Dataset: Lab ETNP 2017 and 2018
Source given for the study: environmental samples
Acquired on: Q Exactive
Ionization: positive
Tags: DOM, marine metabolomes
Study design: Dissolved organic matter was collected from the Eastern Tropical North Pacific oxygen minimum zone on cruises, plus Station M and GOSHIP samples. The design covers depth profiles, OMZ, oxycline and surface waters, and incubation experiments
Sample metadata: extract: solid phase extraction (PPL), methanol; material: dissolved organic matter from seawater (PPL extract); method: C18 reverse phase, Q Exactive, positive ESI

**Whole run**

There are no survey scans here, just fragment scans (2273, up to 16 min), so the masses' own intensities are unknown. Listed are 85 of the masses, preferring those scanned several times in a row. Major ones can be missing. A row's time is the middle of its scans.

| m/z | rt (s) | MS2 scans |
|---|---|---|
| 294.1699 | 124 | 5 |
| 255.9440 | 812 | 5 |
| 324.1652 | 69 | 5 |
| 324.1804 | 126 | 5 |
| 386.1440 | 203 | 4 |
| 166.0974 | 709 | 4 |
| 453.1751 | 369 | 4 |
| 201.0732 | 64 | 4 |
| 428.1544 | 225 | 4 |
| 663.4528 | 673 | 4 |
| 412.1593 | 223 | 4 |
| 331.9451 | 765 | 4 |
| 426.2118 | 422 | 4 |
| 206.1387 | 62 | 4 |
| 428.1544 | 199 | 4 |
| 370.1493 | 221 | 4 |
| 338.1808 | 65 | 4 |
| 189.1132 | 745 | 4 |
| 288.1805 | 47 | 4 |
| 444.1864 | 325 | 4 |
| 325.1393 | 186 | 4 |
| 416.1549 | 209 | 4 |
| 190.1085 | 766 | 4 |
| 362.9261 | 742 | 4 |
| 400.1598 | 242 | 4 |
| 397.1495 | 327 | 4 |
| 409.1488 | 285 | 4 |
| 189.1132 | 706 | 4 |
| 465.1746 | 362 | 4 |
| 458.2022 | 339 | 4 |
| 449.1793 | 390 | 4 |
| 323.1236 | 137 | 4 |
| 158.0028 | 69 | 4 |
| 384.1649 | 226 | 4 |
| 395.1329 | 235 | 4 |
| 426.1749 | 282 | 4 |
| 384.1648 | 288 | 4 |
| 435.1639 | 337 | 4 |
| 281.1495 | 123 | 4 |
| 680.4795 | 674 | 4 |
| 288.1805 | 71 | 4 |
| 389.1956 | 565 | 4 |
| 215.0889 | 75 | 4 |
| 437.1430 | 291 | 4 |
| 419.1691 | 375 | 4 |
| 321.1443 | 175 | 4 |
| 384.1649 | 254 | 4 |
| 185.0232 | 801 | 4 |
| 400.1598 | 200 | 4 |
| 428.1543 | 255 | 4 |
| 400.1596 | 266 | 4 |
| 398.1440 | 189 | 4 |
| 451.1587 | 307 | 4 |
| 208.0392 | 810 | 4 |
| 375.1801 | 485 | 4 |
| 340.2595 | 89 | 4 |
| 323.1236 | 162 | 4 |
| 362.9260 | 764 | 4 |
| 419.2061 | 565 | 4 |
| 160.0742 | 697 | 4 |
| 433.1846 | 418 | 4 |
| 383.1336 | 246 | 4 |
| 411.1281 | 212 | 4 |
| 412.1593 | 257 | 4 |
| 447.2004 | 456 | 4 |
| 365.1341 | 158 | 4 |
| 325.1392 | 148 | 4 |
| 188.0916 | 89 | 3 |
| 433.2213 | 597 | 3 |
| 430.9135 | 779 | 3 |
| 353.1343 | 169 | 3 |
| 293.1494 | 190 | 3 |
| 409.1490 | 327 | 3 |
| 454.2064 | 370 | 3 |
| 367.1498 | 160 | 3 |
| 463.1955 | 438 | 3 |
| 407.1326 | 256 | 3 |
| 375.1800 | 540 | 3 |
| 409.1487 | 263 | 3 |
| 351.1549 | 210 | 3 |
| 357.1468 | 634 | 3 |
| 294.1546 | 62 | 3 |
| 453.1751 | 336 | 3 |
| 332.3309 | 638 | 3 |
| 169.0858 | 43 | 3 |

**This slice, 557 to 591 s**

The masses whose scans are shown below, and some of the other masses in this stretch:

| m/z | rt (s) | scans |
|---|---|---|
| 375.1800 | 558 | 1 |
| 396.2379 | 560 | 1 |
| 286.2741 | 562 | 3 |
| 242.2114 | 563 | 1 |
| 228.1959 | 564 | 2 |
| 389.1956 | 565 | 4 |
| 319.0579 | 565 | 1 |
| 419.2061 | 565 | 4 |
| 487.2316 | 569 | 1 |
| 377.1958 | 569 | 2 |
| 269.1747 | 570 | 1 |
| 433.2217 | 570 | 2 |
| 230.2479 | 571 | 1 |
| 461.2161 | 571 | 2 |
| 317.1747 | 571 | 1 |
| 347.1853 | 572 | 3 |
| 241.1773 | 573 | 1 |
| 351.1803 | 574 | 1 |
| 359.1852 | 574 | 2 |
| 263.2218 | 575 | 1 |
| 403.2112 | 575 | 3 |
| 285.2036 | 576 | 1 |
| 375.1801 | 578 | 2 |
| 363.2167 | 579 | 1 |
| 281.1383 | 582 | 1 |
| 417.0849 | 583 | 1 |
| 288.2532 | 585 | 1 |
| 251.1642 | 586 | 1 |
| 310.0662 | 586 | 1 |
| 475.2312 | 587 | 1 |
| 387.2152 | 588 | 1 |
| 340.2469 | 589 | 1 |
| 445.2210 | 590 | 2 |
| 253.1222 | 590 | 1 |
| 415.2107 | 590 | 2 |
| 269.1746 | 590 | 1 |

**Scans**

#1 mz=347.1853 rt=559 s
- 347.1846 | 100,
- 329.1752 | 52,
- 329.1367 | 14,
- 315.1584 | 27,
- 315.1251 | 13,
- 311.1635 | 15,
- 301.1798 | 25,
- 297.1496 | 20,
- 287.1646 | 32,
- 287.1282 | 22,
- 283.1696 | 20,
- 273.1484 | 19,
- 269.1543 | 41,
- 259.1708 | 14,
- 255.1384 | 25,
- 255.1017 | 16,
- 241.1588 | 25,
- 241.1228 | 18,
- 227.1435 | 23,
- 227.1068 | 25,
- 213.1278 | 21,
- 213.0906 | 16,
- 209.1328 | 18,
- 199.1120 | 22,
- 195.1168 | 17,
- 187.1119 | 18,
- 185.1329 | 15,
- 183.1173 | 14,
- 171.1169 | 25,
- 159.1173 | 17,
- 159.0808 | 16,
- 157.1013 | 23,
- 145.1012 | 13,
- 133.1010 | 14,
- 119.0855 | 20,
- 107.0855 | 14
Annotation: The ion is C20H27O5+.
Peaks: 347.1846 precursor; 329.1752 C20H25O4+ loss of H2O; 315.1584 C19H23O4+ loss of CH4O; 311.1635 C20H23O3+ loss of 2 H2O; 301.1798 C19H25O3+ loss of CH2O2; 287.1646 C18H23O3+ loss of C2H4O2; 287.1282 C17H19O4+ loss of C3H8O; 283.1696 C19H23O2+ loss of CH2O2 + H2O; 273.1484 C17H21O3+ loss of C3H6O2; 269.1543 C18H21O2+ loss of C2H6O3; 255.1384 C17H19O2+ loss of C3H8O3; 241.1588 C17H21O+ loss of C3H6O4; 241.1228 C16H17O2+ loss of C4H10O3; 227.1435 C16H19O+ loss of C4H8O4; 227.1068 C15H15O2+ loss of C5H12O3; 213.1278 C15H17O+ loss of C5H10O4; 213.0906 C14H13O2+ loss of C6H14O3; 209.1328 C16H17+ loss of C4H10O5; 199.1120 C14H15O+ loss of C6H12O4; 195.1168 C15H15+ loss of C5H12O5; 187.1119 C13H15O+ loss of C7H12O4; 185.1329 C14H17+ loss of C6H10O5; 183.1173 C14H15+ loss of C6H12O5; 171.1169 C13H15+ loss of C7H12O5; 159.1173 C12H15+ loss of C8H12O5; 159.0808 C11H11O+ loss of C9H16O4; 157.1013 C12H13+ loss of C8H14O5; 145.1012 C11H13+; 133.1010 C10H13+; 119.0855 C9H11+; 107.0855 C8H11+

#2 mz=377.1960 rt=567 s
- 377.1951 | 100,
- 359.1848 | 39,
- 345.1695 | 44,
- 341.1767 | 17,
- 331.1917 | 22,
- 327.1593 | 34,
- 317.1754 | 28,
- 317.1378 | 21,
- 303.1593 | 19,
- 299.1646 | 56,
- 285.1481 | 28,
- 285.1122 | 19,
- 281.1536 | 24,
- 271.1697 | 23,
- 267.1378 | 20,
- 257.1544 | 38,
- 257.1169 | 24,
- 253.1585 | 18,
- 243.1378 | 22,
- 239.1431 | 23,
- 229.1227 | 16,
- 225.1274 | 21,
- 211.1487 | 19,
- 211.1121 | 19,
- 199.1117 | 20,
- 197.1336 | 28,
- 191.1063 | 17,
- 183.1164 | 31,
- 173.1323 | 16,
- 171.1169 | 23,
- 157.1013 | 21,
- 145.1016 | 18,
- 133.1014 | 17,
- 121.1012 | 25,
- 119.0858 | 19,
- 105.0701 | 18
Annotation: C21H29O6+; most likely C21H28O6 as [M+H]+. No structure assigned.
Peaks: 377.1951 precursor; 359.1848 C21H27O5+ loss of H2O; 345.1695 C20H25O5+ loss of CH4O; 327.1593 C20H23O4+; 317.1754 C19H25O4+ loss of C2H4O2; 317.1378 C18H21O5+ loss of C3H8O; 303.1593 C18H23O4+ loss of C3H6O2; 299.1646 C19H23O3+ loss of C2H6O3; 285.1481 C18H21O3+ loss of C3H8O3; 281.1536 C19H21O2+; 271.1697 C18H23O2+ loss of C3H6O4; 267.1378 C18H19O2+; 257.1544 C17H21O2+ loss of C4H8O4; 257.1169 C16H17O3+ loss of C5H12O3; 253.1585 C18H21O+ loss of C3H8O5; 243.1378 C16H19O2+ loss of C5H10O4; 239.1431 C17H19O+ loss of C4H10O5; 229.1227 C15H17O2+ loss of C6H12O4; 225.1274 C16H17O+ loss of C5H12O5; 211.1487 C16H19+ loss of C5H10O6; 211.1121 C15H15O+ loss of C6H14O5; 199.1117 C14H15O+ loss of C7H14O5; 191.1063 C12H15O2+ loss of C9H14O4; 183.1164 C14H15+ loss of C7H14O6; 173.1323 C13H17+; 171.1169 C13H15+; 157.1013 C12H13+; 145.1016 C11H13+; 133.1014 C10H13+; 121.1012 C9H13+; 119.0858 C9H11+; 105.0701 C8H9+

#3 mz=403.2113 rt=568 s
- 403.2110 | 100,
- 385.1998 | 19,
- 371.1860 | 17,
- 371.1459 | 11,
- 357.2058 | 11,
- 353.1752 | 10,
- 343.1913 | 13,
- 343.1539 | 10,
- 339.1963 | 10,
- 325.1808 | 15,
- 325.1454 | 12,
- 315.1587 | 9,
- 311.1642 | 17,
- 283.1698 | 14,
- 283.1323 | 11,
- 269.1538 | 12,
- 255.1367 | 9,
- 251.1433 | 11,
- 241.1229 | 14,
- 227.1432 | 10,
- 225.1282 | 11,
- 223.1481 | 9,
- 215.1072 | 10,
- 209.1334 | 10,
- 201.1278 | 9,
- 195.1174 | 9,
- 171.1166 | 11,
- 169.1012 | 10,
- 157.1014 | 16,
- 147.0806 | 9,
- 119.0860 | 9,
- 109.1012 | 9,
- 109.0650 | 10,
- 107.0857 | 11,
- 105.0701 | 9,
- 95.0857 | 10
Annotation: The ion is C23H31O6+.
Peaks: 403.2110 precursor; 385.1998 C23H29O5+ loss of H2O; 371.1860 C22H27O5+ loss of CH4O; 357.2058 C22H29O4+ loss of CH2O2; 353.1752 C22H25O4+; 343.1913 C21H27O4+ loss of C2H4O2; 343.1539 C20H23O5+ loss of C3H8O; 339.1963 C22H27O3+ loss of CH2O2 + H2O; 325.1808 C21H25O3+ loss of C2H6O3; 315.1587 C19H23O4+ loss of C4H8O2; 311.1642 C20H23O3+ loss of C3H8O3; 283.1698 C19H23O2+ loss of C4H8O4; 283.1323 C18H19O3+ loss of C5H12O3; 269.1538 C18H21O2+ loss of C5H10O4; 251.1433 C18H19O+ loss of C5H12O5; 241.1229 C16H17O2+ loss of C7H14O4; 227.1432 C16H19O+ loss of C7H12O5; 225.1282 C16H17O+ loss of C7H14O5; 223.1481 C17H19+ loss of C6H12O6; 215.1072 C14H15O2+ loss of C9H16O4; 209.1334 C16H17+ loss of C7H14O6; 201.1278 C14H17O+; 195.1174 C15H15+; 171.1166 C13H15+; 169.1012 C13H13+; 157.1014 C12H13+; 147.0806 C10H11O+; 119.0860 C9H11+; 109.1012 C8H13+; 109.0650 C7H9O+; 107.0857 C8H11+; 105.0701 C8H9+; 95.0857 C7H11+

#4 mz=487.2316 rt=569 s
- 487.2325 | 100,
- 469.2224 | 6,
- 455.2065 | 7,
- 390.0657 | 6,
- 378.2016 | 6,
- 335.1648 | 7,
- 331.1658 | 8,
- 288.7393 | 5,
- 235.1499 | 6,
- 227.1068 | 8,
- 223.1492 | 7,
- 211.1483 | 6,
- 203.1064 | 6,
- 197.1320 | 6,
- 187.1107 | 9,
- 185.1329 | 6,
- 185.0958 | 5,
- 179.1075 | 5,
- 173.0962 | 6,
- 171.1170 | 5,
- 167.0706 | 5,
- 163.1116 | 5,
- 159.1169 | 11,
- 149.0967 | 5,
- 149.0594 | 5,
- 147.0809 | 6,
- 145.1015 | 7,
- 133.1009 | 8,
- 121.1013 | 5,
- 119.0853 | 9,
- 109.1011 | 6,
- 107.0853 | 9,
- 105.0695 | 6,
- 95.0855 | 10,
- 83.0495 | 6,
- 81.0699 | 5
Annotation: Tentative composition C27H35O8+.
Peaks: 487.2325 precursor; 469.2224 C27H33O7+ loss of H2O; 455.2065 C26H31O7+ loss of CH4O; 335.1648 C22H23O3+ loss of C5H12O5; 227.1068 C15H15O2+; 211.1483 C16H19+; 203.1064 C13H15O2+; 197.1320 C15H17+; 185.1329 C14H17+; 185.0958 C13H13O+; 179.1075 C11H15O2+; 173.0962 C12H13O+; 171.1170 C13H15+; 167.0706 C9H11O3+; 163.1116 C11H15O+; 159.1169 C12H15+; 149.0967 C10H13O+; 149.0594 C9H9O2+; 147.0809 C10H11O+; 145.1015 C11H13+; 133.1009 C10H13+; 121.1013 C9H13+; 119.0853 C9H11+; 109.1011 C8H13+; 107.0853 C8H11+; 105.0695 C8H9+; 95.0855 C7H11+; 83.0495 C5H7O+; 81.0699 C6H9+

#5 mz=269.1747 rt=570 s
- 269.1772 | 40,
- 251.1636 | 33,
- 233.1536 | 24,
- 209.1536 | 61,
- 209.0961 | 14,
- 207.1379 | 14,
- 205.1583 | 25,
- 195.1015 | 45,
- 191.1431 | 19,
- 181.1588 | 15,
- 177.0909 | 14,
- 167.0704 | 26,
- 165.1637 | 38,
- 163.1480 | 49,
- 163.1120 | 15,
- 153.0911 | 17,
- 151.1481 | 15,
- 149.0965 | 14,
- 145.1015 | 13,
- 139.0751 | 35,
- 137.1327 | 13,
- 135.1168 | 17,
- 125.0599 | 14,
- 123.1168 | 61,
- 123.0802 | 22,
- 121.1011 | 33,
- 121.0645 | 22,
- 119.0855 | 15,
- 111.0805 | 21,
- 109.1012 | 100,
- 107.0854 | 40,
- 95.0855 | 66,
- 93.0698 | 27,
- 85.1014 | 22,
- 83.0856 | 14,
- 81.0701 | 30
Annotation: The ion is C15H25O4+.
Peaks: 269.1772 precursor; 251.1636 C15H23O3+ loss of H2O; 233.1536 C15H21O2+ loss of 2 H2O; 209.1536 C13H21O2+ loss of C2H4O2; 207.1379 C13H19O2+ loss of C2H6O2; 205.1583 C14H21O+ loss of CH2O2 + H2O; 195.1015 C11H15O3+ loss of C4H10O; 191.1431 C13H19O+ loss of C2H6O3; 181.1588 C12H21O+ loss of C3H4O3; 167.0704 C9H11O3+ loss of C6H14O; 165.1637 C12H21+ loss of C3H4O4; 163.1480 C12H19+ loss of C3H6O4; 163.1120 C11H15O+ loss of C4H10O3; 153.0911 C9H13O2+ loss of C6H12O2; 151.1481 C11H19+ loss of C4H6O4; 149.0965 C10H13O+ loss of C5H12O3; 145.1015 C11H13+; 139.0751 C8H11O2+ loss of C7H14O2; 137.1327 C10H17+ loss of C5H8O4; 135.1168 C10H15+ loss of C5H10O4; 125.0599 C7H9O2+ loss of C8H16O2; 123.1168 C9H15+ loss of C6H10O4; 123.0802 C8H11O+ loss of C7H14O3; 121.1011 C9H13+ loss of C6H12O4; 121.0645 C8H9O+ loss of C7H16O3; 119.0855 C9H11+ loss of C6H14O4; 111.0805 C7H11O+ loss of C8H14O3; 109.1012 C8H13+ loss of C7H12O4; 107.0854 C8H11+ loss of C7H14O4; 95.0855 C7H11+ loss of C8H14O4; 93.0698 C7H9+ loss of C8H16O4; 85.1014 C6H13+ loss of C9H12O4; 83.0856 C6H11+ loss of C9H14O4; 81.0701 C6H9+ loss of C9H16O4

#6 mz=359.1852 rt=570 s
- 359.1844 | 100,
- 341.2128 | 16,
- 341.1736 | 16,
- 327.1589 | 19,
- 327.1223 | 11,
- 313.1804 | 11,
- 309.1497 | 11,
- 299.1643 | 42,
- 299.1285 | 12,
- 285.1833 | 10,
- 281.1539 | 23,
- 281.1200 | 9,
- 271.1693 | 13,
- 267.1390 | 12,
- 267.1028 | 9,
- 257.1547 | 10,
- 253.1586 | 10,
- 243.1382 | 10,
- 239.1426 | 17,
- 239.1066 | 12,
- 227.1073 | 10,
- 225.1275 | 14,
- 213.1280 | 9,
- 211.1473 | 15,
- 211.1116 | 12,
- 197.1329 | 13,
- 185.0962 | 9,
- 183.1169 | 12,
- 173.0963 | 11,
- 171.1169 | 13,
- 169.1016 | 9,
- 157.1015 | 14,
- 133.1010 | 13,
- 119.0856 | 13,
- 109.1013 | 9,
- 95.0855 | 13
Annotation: Comes out with scan 2, and together they fit one molecule, C21H28O6, as [M+H]+ there and [M+H-H2O]+ here. That would make the ion C21H27O5+.
Peaks: 359.1844 precursor; 341.1736 C21H25O4+ loss of H2O; 327.1589 C20H23O4+ loss of CH4O; 313.1804 C20H25O3+ loss of CH2O2; 299.1643 C19H23O3+ loss of C2H4O2; 299.1285 C18H19O4+ loss of C3H8O; 281.1539 C19H21O2+ loss of C2H6O3; 271.1693 C18H23O2+ loss of C3H4O3; 253.1586 C18H21O+ loss of C3H6O4; 243.1382 C16H19O2+ loss of C5H8O3; 239.1426 C17H19O+ loss of C4H8O4; 239.1066 C16H15O2+ loss of C5H12O3; 227.1073 C15H15O2+ loss of C6H12O3; 225.1275 C16H17O+ loss of C5H10O4; 213.1280 C15H17O+ loss of C6H10O4; 211.1473 C16H19+ loss of C5H8O5; 211.1116 C15H15O+ loss of C6H12O4; 197.1329 C15H17+ loss of C6H10O5; 185.0962 C13H13O+ loss of C8H14O4; 183.1169 C14H15+ loss of C7H12O5; 173.0963 C12H13O+ loss of C9H14O4; 171.1169 C13H15+ loss of C8H12O5; 169.1016 C13H13+ loss of C8H14O5; 157.1015 C12H13+; 133.1010 C10H13+; 119.0856 C9H11+; 109.1013 C8H13+; 95.0855 C7H11+

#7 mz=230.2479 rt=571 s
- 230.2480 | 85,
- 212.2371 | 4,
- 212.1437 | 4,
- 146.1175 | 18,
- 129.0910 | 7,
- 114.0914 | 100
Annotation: Tentative composition C14H32NO+.

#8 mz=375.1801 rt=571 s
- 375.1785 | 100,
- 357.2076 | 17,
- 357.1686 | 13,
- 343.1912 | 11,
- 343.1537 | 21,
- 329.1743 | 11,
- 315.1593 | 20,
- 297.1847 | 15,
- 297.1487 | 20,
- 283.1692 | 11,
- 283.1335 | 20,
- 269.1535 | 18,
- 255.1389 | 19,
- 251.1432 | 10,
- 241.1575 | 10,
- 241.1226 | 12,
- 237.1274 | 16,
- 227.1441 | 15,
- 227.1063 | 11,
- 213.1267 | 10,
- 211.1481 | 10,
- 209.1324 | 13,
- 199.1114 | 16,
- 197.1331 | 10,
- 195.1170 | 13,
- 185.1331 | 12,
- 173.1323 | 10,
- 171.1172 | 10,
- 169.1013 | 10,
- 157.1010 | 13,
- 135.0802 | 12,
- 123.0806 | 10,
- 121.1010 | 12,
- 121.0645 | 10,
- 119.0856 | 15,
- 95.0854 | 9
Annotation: The ion is C21H27O6+.
Peaks: 375.1785 precursor; 357.1686 C21H25O5+ loss of H2O; 343.1537 C20H23O5+ loss of CH4O; 329.1743 C20H25O4+ loss of CH2O2; 315.1593 C19H23O4+ loss of C2H4O2; 297.1847 C20H25O2+ loss of CH2O4; 297.1487 C19H21O3+ loss of C2H6O3; 283.1692 C19H23O2+ loss of C2H4O4; 283.1335 C18H19O3+ loss of C3H8O3; 269.1535 C18H21O2+ loss of C3H6O4; 255.1389 C17H19O2+ loss of C4H8O4; 251.1432 C18H19O+ loss of C3H8O5; 241.1226 C16H17O2+ loss of C5H10O4; 237.1274 C17H17O+ loss of C4H10O5; 227.1063 C15H15O2+ loss of C6H12O4; 213.1267 C15H17O+ loss of C6H10O5; 211.1481 C16H19+ loss of C5H8O6; 209.1324 C16H17+ loss of C5H10O6; 199.1114 C14H15O+ loss of C7H12O5; 197.1331 C15H17+ loss of C6H10O6; 195.1170 C15H15+ loss of C6H12O6; 185.1331 C14H17+ loss of C7H10O6; 173.1323 C13H17+; 171.1172 C13H15+; 169.1013 C13H13+; 157.1010 C12H13+; 135.0802 C9H11O+; 123.0806 C8H11O+; 121.1010 C9H13+; 121.0645 C8H9O+; 119.0856 C9H11+; 95.0854 C7H11+

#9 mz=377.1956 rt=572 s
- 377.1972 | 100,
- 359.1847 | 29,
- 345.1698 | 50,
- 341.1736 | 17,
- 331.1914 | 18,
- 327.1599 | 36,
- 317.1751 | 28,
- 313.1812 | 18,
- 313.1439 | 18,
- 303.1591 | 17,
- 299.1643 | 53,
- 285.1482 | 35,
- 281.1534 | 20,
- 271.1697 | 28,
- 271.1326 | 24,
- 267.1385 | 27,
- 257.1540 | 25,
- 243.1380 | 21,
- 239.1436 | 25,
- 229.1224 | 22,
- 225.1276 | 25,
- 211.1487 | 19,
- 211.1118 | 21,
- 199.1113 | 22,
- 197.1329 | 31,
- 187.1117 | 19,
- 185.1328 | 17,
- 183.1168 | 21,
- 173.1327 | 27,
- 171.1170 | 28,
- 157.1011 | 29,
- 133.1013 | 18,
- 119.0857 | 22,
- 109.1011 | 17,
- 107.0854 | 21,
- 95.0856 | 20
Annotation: C21H29O6+; most likely C21H28O6 as [M+H]+. No structure assigned.
Peaks: 377.1972 precursor; 359.1847 C21H27O5+ loss of H2O; 345.1698 C20H25O5+ loss of CH4O; 341.1736 C21H25O4+ loss of 2 H2O; 331.1914 C20H27O4+ loss of CH2O2; 327.1599 C20H23O4+; 317.1751 C19H25O4+ loss of C2H4O2; 313.1439 C19H21O4+; 303.1591 C18H23O4+ loss of C3H6O2; 299.1643 C19H23O3+ loss of C2H6O3; 285.1482 C18H21O3+ loss of C3H8O3; 281.1534 C19H21O2+; 271.1697 C18H23O2+ loss of C3H6O4; 271.1326 C17H19O3+ loss of C4H10O3; 267.1385 C18H19O2+; 257.1540 C17H21O2+ loss of C4H8O4; 243.1380 C16H19O2+ loss of C5H10O4; 239.1436 C17H19O+ loss of C4H10O5; 229.1224 C15H17O2+ loss of C6H12O4; 225.1276 C16H17O+ loss of C5H12O5; 211.1487 C16H19+ loss of C5H10O6; 211.1118 C15H15O+ loss of C6H14O5; 199.1113 C14H15O+ loss of C7H14O5; 197.1329 C15H17+ loss of C6H12O6; 187.1117 C13H15O+ loss of C8H14O5; 185.1328 C14H17+ loss of C7H12O6; 183.1168 C14H15+ loss of C7H14O6; 173.1327 C13H17+; 171.1170 C13H15+; 157.1011 C12H13+; 133.1013 C10H13+; 119.0857 C9H11+; 109.1011 C8H13+; 107.0854 C8H11+; 95.0856 C7H11+

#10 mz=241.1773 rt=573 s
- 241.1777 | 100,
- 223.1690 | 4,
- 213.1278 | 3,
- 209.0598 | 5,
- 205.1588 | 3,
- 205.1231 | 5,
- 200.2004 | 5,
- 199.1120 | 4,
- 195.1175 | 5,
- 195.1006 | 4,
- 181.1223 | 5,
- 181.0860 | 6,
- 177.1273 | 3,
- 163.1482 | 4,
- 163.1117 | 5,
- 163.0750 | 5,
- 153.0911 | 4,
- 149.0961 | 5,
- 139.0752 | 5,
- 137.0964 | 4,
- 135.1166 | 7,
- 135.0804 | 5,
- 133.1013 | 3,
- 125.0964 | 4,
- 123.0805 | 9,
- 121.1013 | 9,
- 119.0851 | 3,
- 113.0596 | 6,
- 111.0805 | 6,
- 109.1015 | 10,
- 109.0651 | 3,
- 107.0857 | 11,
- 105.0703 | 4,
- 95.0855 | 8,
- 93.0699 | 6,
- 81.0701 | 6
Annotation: The ion is C12H26NaO3+. This ion alone may not settle the call.

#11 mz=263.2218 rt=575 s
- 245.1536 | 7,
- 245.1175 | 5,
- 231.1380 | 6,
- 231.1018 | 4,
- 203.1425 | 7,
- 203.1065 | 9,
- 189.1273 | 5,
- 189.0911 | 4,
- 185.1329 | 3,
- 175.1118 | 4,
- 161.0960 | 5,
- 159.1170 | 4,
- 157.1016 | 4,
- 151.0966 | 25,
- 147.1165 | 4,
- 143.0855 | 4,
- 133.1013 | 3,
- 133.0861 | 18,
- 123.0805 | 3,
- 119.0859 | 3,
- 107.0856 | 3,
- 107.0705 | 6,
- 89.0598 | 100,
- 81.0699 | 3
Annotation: [M+H]+ of C14H30O4; a weak lead is 2-[2-(2-octoxyethoxy)ethoxy]ethanol, CCCCCCCCOCCOCCOCCO or something close to it.
Peaks: 151.0966 C6H15O4+ loss of C8H16; 147.1165 C11H15+; 107.0705 C4H11O3+ loss of C10H20O
Ranked candidates for C14H30O4 [M+H]+: 2-[2-(2-octoxyethoxy)ethoxy]ethanol, CCCCCCCCOCCOCCOCCO (20%); something else (80%)

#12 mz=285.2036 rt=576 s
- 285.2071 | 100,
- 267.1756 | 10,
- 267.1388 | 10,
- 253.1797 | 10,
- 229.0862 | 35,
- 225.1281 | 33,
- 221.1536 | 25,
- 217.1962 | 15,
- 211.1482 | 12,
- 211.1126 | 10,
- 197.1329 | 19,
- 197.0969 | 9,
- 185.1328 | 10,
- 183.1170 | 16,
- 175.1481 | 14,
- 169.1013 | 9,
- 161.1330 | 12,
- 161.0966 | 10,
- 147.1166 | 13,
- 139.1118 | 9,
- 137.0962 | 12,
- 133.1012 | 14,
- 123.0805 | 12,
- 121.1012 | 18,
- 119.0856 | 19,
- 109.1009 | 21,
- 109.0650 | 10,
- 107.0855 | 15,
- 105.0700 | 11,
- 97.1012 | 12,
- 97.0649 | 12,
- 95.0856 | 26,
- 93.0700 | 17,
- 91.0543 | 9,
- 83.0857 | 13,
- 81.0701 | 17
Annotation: Elutes with scan 11, and together they fit one molecule, C14H30O4, as [M+H]+ there and [M+Na]+ here. Without that clue: Small ions: 83.0857 C6H11+, 81.0701 C6H9+.

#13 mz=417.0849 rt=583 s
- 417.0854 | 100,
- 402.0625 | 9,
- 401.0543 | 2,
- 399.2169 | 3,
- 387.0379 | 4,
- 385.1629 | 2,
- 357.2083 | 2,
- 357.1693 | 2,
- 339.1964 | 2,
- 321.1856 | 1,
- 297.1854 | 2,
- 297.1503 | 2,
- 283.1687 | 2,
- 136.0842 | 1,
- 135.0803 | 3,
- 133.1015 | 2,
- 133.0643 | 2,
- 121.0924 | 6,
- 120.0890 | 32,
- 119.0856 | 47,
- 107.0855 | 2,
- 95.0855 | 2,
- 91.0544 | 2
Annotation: Small ions: 135.0803 C9H11O+, 119.0856 C9H11+.

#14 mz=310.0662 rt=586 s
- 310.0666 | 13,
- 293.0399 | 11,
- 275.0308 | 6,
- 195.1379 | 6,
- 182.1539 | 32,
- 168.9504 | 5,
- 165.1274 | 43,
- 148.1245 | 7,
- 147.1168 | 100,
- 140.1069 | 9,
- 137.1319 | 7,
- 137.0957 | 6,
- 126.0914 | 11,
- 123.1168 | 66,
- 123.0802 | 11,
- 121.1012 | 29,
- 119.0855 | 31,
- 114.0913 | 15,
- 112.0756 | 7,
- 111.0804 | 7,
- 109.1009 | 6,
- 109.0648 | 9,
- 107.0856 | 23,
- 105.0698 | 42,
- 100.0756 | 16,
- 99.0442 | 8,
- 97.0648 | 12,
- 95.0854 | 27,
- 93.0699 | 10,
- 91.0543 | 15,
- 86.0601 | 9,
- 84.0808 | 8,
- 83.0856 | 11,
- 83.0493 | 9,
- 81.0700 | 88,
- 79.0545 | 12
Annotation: Losses from the precursor: NH3 to 293.0399. Formula candidates: C15H17ClNO2S+, score 0.63. Top candidate: [M+H]+ of C15H16ClNO2S. If C15H17ClNO2S+: assigned ions: 293.0399 C15H14ClO2S+, 147.1168 C11H15+, 140.1069 C8H14NO+, 137.0957 C9H13O+, 126.0914 C7H12NO+, 123.1168 C9H15+, 123.0802 C8H11O+, 121.1012 C9H13+, 119.0855 C9H11+, 114.0913 C6H12NO+, 112.0756 C6H10NO+, 111.0804 C7H11O+, 109.1009 C8H13+, 109.0648 C7H9O+, 107.0856 C8H11+, 105.0698 C8H9+, 100.0756 C5H10NO+, 99.0442 C5H7O2+, 97.0648 C6H9O+, 95.0854 C7H11+, 93.0699 C7H9+, 91.0543 C7H7+, 86.0601 C4H8NO+, 84.0808 C5H10N+, 83.0856 C6H11+, 83.0493 C5H7O+, 81.0700 C6H9+, 79.0545 C6H7+.

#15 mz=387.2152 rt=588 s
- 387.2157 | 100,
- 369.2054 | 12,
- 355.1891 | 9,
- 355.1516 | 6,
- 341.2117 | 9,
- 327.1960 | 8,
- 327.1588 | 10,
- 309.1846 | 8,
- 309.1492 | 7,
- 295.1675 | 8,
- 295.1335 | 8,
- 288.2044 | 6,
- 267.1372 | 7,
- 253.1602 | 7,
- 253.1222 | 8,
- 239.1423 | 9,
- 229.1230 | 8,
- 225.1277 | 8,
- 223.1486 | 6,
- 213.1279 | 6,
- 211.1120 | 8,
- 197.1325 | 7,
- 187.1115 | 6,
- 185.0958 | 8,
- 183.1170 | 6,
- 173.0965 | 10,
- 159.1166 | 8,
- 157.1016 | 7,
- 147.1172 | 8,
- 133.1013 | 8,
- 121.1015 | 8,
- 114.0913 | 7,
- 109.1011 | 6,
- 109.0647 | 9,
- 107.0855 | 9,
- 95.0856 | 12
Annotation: The ion is C23H31O5+. This scan alone may not settle the call.
Peaks: 387.2157 precursor; 369.2054 C23H29O4+ loss of H2O; 355.1891 C22H27O4+ loss of CH4O; 341.2117 C22H29O3+ loss of CH2O2; 327.1960 C21H27O3+ loss of C2H4O2; 327.1588 C20H23O4+ loss of C3H8O; 309.1846 C21H25O2+ loss of C2H6O3; 309.1492 C20H21O3+; 267.1372 C18H19O2+ loss of C5H12O3; 253.1222 C17H17O2+ loss of C6H14O3; 239.1423 C17H19O+ loss of C6H12O4; 229.1230 C15H17O2+ loss of C8H14O3; 225.1277 C16H17O+ loss of C7H14O4; 223.1486 C17H19+ loss of C6H12O5; 213.1279 C15H17O+ loss of C8H14O4; 211.1120 C15H15O+ loss of C8H16O4; 197.1325 C15H17+ loss of C8H14O5; 187.1115 C13H15O+; 185.0958 C13H13O+; 183.1170 C14H15+; 173.0965 C12H13O+; 159.1166 C12H15+; 157.1016 C12H13+; 147.1172 C11H15+; 133.1013 C10H13+; 121.1015 C9H13+; 109.1011 C8H13+; 109.0647 C7H9O+; 107.0855 C8H11+; 95.0856 C7H11+
Ranked candidates: Atranone P, COC1=C(C(C)C)C2CC=C(C)C3OC(=O)CC3C(=O)C(C)CCC2(C)OC1=O as [M+H-H2O]+ (5%); COC1=CC(C)C2CC3OC(=O)CC4(O)C(C)C5CCOC5C(C2(C)C1=O)C34C as [M+H-H2O]+ (4%); Picrasin C, COC1C(C)C2CC(=O)OC3CC4C(C)CC(O)C(=O)C4(C)C(C1OC(C)=O)C32C as [M+H-2H2O]+ (3%); something else (88%)

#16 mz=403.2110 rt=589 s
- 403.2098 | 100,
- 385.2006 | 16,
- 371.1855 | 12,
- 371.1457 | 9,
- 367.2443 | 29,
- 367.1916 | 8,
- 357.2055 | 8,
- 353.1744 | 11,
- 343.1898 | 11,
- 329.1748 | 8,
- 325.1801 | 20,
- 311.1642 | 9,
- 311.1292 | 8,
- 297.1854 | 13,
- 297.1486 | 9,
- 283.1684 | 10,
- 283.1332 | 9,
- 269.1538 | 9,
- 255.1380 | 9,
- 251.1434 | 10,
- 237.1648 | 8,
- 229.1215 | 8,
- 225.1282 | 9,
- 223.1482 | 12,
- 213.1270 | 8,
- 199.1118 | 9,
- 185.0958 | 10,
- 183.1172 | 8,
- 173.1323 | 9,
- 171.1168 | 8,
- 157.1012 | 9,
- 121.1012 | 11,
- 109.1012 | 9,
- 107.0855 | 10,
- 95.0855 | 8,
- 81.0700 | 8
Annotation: The ion is C23H31O6+.
Peaks: 403.2098 precursor; 385.2006 C23H29O5+ loss of H2O; 371.1855 C22H27O5+ loss of CH4O; 367.1916 C23H27O4+ loss of 2 H2O; 357.2055 C22H29O4+ loss of CH2O2; 353.1744 C22H25O4+; 343.1898 C21H27O4+ loss of C2H4O2; 329.1748 C20H25O4+ loss of C3H6O2; 325.1801 C21H25O3+ loss of C2H6O3; 311.1642 C20H23O3+ loss of C3H8O3; 297.1854 C20H25O2+ loss of C3H6O4; 297.1486 C19H21O3+ loss of C4H10O3; 283.1684 C19H23O2+ loss of C4H8O4; 283.1332 C18H19O3+ loss of C5H12O3; 269.1538 C18H21O2+ loss of C5H10O4; 255.1380 C17H19O2+ loss of C6H12O4; 251.1434 C18H19O+ loss of C5H12O5; 229.1215 C15H17O2+ loss of C8H14O4; 225.1282 C16H17O+ loss of C7H14O5; 223.1482 C17H19+ loss of C6H12O6; 213.1270 C15H17O+ loss of C8H14O5; 199.1118 C14H15O+; 185.0958 C13H13O+; 183.1172 C14H15+; 173.1323 C13H17+; 171.1168 C13H15+; 157.1012 C12H13+; 121.1012 C9H13+; 109.1012 C8H13+; 107.0855 C8H11+; 95.0855 C7H11+; 81.0700 C6H9+
Ranked candidates for C23H30O6 [M+H]+: Cortisone acetate, CC(=O)OCC(=O)C1(O)CCC2C3CCC4=CC(=O)CCC4(C)C3C(=O)CC21C (12%); something else (88%)

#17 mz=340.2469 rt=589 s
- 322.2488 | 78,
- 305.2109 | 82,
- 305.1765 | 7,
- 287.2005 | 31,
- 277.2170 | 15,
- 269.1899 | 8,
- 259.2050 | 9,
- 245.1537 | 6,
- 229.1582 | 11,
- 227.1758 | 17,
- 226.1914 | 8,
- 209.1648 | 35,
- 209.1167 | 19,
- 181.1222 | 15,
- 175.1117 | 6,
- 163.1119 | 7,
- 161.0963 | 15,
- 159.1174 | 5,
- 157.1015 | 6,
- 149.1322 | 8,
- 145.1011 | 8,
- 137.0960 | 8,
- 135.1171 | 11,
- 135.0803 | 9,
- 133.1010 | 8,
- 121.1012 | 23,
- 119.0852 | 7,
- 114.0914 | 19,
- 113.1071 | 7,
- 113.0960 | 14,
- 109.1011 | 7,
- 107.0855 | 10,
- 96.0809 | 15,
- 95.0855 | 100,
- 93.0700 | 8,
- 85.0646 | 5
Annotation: Losses from the precursor: H2O + NH3 to 305.2109. Small ions: 163.1119 C11H15O+, 149.1322 C11H17+, 137.0960 C9H13O+, 135.1171 C10H15+, 135.0803 C9H11O+, 133.1010 C10H13+, 121.1012 C9H13+, 119.0852 C9H11+, 114.0914 C6H12NO+, 113.1071 C6H13N2+, 113.0960 C7H13O+, 109.1011 C8H13+, 107.0855 C8H11+, 96.0809 C6H10N+, 95.0855 C7H11+, 93.0700 C7H9+.

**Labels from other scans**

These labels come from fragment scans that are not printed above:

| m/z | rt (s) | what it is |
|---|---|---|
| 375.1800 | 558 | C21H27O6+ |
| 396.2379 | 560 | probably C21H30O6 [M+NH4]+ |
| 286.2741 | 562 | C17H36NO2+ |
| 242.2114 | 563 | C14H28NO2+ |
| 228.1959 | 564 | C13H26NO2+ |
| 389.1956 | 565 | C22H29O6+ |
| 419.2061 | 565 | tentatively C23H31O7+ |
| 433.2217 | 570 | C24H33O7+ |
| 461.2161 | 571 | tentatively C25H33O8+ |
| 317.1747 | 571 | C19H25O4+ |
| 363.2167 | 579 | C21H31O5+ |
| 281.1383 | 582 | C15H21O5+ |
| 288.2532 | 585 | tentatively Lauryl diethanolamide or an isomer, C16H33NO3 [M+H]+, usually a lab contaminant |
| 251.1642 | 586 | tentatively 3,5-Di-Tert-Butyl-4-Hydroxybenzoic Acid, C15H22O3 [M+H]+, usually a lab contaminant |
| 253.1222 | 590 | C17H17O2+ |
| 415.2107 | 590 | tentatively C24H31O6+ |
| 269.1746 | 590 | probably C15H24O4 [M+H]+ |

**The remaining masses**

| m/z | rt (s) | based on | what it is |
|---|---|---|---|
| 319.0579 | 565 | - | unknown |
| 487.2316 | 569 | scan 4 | tentatively C27H35O8+ |
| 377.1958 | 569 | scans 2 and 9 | probably C21H28O6 [M+H]+ |
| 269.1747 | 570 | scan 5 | C15H25O4+ |
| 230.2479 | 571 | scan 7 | tentatively C14H32NO+ |
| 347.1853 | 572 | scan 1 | C20H27O5+ |
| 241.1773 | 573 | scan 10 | probably C12H26NaO3+ |
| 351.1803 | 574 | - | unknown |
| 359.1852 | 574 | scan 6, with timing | probably [M+H-H2O]+ of the molecule that gives 377.1958 (C21H28O6) |
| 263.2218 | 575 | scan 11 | tentatively 2-[2-(2-octoxyethoxy)ethoxy]ethanol or an isomer, C14H30O4 [M+H]+, usually a lab contaminant |
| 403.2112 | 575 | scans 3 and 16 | C23H31O6+ |
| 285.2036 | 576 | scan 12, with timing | probably [M+Na]+ of the molecule that gives 263.2218 (tentatively 2-[2-(2-octoxyethoxy)ethoxy]ethanol or an isomer), usually a lab contaminant |
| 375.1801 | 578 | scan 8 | C21H27O6+ |
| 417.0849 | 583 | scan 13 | unknown |
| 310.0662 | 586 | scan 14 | unknown |
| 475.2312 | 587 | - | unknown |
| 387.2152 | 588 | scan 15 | probably C23H31O5+ |
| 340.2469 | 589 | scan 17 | unknown |
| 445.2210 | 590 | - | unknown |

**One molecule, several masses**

- At 569 s, 2 masses probably come from one molecule, C21H28O6: 377.1958 [M+H]+ and 359.1852 [M+H-H2O]+.
- At 575 s, 2 masses probably come from one molecule, tentatively 2-[2-(2-octoxyethoxy)ethoxy]ethanol or an isomer (C14H30O4), usually a lab contaminant: 263.2218 [M+H]+ and 285.2036 [M+Na]+.